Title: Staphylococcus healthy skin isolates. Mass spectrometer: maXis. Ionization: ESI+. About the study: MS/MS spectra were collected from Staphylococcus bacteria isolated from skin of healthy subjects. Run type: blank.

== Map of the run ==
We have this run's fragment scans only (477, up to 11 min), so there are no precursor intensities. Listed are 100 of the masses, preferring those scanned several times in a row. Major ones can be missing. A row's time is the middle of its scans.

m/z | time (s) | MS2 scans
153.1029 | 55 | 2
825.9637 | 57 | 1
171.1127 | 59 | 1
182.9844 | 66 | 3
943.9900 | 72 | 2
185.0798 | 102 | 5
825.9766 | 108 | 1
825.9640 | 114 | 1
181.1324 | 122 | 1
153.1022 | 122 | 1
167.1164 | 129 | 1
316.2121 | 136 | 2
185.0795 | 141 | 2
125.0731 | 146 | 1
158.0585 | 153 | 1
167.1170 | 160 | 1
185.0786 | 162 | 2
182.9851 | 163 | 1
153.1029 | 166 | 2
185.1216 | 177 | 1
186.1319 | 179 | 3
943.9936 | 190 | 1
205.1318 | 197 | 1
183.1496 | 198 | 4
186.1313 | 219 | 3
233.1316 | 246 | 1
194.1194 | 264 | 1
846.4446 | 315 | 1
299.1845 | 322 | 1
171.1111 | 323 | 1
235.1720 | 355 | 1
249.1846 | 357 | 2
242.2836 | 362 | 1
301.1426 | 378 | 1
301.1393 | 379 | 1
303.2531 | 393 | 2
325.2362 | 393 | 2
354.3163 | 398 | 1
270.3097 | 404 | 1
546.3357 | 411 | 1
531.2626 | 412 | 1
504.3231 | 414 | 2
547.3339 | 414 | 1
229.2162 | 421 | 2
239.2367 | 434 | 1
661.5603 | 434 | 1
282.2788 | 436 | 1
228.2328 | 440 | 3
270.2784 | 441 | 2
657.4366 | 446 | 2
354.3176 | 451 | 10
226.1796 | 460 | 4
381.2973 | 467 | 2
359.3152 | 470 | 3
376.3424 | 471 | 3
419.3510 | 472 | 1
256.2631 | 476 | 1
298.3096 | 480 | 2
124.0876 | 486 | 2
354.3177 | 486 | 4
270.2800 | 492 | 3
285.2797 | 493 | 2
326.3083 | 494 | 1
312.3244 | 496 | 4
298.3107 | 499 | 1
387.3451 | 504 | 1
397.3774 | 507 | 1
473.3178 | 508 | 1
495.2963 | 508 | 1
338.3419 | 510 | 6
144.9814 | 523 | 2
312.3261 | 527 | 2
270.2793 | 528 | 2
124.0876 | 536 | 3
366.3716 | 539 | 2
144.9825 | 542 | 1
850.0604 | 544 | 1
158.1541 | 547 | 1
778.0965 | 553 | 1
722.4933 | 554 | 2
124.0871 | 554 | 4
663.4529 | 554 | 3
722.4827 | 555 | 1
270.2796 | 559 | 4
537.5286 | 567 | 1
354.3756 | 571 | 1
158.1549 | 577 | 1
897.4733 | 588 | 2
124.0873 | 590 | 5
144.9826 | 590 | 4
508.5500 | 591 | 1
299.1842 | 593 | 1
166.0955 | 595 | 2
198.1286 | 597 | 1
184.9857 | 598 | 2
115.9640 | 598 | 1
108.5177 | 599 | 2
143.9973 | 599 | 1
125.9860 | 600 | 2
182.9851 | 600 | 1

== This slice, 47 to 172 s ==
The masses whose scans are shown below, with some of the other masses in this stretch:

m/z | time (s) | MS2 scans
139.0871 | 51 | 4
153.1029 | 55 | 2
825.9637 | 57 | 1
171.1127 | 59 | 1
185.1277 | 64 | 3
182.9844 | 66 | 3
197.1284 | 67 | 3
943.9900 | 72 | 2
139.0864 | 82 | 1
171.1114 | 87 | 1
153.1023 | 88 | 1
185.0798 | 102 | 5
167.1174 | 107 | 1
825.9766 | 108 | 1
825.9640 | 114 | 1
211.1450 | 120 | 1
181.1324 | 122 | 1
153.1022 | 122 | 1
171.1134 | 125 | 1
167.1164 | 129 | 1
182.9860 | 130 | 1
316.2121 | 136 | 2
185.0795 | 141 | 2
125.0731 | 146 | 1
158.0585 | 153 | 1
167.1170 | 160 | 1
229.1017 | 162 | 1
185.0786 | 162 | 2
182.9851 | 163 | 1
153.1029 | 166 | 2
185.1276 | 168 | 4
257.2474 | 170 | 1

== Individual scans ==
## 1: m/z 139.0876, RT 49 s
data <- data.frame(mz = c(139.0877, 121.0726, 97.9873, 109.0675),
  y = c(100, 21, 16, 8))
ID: Tentative composition C7H11N2O+. This scan alone may not settle the call.

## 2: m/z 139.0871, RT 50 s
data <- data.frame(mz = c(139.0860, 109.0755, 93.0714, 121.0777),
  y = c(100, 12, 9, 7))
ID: Likely formula C7H10N2O ([M+H]+, ion C7H11N2O+). This scan alone may not settle the call.
Peak formulas, by exact mass: 139.0860 C7H11N2O+ precursor | 121.0777 C7H9N2+ (H2O lost) | 109.0755 C6H9N2+ (CH2O lost)

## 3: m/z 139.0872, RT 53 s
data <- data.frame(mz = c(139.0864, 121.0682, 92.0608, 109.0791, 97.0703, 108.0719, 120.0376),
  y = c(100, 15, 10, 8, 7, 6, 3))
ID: The ion is C7H11N2O+. This scan alone may not settle the call.

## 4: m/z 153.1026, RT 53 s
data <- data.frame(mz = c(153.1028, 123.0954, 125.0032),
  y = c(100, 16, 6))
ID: The ion is C8H13N2O+. This scan alone may not settle the call.

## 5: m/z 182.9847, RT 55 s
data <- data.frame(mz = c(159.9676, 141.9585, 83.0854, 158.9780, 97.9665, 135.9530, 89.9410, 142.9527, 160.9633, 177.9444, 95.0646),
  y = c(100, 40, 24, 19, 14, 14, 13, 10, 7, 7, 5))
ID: Reads as inorganic or metal-containing ion.

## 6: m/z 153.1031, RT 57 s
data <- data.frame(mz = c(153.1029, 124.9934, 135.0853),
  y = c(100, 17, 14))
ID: Tentative composition C8H13N2O+. This scan alone may not settle the call.

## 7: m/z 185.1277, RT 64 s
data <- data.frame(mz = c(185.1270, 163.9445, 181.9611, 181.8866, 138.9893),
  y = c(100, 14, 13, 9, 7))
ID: Tentative composition C9H17N2O2+.

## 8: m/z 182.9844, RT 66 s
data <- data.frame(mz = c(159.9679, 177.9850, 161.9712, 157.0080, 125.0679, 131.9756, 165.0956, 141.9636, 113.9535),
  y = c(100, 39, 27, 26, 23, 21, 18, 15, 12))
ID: Reads as inorganic or metal-containing ion. This scan alone may not settle the call.

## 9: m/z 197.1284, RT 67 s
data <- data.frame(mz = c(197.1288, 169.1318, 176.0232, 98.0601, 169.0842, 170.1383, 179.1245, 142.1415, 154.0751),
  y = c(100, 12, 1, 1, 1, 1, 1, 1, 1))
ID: Likely formula C10H16N2O2 ([M+H]+, ion C10H17N2O2+).
Peak formulas, by exact mass: 197.1288 C10H17N2O2+ precursor | 169.1318 C9H17N2O+ (CO lost) | 98.0601 C5H8NO+ (C5H9NO lost)

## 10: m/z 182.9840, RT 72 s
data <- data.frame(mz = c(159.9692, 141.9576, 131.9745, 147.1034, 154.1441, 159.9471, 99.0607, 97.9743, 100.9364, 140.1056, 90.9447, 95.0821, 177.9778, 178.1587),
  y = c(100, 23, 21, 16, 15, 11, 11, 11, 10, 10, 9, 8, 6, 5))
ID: Reads as inorganic or metal-containing ion.

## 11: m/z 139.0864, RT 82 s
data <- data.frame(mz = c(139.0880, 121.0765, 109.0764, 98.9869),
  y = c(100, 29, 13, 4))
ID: Likely formula C7H10N2O ([M+H]+, ion C7H11N2O+).
Peak formulas, by exact mass: 139.0880 C7H11N2O+ precursor | 121.0765 C7H9N2+ (H2O lost) | 109.0764 C6H9N2+ (CH2O lost)
Possible structures for C7H10N2O [M+H]+ (probability): (5-cyclopropyl-1H-imidazol-2-yl)methanol, OCc1ncc(C2CC2)[nH]1 12% | 3-(1-methylimidazol-2-yl)prop-2-en-1-ol, Cn1ccnc1C=CCO 6% | 3-(2-methyl-1H-imidazol-5-yl)prop-2-en-1-ol, Cc1ncc(C=CCO)[nH]1 6% | (5,6-dimethylpyrimidin-4-yl)methanol, Cc1ncnc(CO)c1C 3% | other 73%

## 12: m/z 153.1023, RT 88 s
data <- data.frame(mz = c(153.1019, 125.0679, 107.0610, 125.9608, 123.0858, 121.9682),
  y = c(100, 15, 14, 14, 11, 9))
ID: Tentative composition C8H13N2O+. This scan alone may not settle the call.

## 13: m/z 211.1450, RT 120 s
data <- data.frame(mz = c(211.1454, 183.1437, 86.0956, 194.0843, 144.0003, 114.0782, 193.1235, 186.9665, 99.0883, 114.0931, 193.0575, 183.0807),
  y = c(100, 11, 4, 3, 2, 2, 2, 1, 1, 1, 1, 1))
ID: Tentative composition C11H19N2O2+. This scan alone may not settle the call.

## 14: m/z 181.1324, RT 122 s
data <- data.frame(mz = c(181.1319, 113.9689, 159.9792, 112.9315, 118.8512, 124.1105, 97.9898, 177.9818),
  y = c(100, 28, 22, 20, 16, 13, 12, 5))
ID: Tentative composition C10H17N2O+. This scan alone may not settle the call.

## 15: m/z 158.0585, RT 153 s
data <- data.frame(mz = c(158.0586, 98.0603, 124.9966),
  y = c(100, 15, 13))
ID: Tentative composition C8H9NNaO+. Another ion of the same compound would help confirm this.
Peak formulas, by exact mass: 158.0586 C8H9NNaO+ precursor | 98.0603 C5H8NO+ (C3HNa lost)

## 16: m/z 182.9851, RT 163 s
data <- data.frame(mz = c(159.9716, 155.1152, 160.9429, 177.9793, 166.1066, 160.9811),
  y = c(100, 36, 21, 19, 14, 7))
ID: Reads as inorganic or metal-containing ion. This scan alone may not settle the call.

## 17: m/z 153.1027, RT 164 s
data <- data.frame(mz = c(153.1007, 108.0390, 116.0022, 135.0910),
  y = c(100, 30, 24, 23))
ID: Tentative composition C8H13N2O+. This scan alone may not settle the call.

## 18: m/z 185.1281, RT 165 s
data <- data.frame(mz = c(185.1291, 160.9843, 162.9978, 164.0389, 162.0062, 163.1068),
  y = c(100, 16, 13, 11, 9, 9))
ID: Tentative composition C9H17N2O2+.

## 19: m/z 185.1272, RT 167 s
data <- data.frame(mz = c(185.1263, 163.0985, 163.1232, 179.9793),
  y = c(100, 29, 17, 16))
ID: Tentative composition C9H17N2O2+. This scan alone may not settle the call.

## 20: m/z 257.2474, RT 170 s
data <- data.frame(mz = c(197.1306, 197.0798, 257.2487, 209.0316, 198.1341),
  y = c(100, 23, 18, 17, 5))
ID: Tentative composition C16H33O2+. Much of the strong signal is not assigned to this ion.

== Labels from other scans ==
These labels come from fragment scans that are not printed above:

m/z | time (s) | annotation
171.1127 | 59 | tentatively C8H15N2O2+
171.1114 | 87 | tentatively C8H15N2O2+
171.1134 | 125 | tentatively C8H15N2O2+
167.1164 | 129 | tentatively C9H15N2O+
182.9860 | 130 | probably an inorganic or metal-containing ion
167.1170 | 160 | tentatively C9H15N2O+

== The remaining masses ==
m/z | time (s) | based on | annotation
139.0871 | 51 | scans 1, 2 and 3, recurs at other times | probably C7H10N2O [M+H]+ (perhaps background, or a peak's tail)
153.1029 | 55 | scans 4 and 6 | probably C8H13N2O+
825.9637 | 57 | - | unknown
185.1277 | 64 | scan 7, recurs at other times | tentatively C9H17N2O2+ (perhaps background, or a peak's tail)
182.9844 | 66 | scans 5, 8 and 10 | probably an inorganic or metal-containing ion
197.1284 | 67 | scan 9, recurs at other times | probably C10H16N2O2 [M+H]+ (perhaps background, or a peak's tail)
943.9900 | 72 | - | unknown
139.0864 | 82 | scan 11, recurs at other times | probably C7H10N2O [M+H]+ (perhaps background, or a peak's tail)
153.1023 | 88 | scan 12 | tentatively C8H13N2O+
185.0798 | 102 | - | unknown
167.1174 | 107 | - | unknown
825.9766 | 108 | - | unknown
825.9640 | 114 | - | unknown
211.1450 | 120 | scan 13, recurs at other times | tentatively C11H19N2O2+ (perhaps background, or a peak's tail)
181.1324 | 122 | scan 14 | tentatively C10H17N2O+
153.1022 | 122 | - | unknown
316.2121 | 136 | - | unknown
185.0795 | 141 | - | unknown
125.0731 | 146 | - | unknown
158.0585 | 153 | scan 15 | tentatively C8H9NNaO+
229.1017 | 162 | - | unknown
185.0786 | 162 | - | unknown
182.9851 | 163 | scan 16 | probably an inorganic or metal-containing ion
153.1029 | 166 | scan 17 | tentatively C8H13N2O+
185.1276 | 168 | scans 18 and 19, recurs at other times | tentatively C9H17N2O2+ (perhaps background, or a peak's tail)
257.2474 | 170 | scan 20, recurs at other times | tentatively C16H33O2+ (the spectrum may be mixed) (perhaps background, or a peak's tail)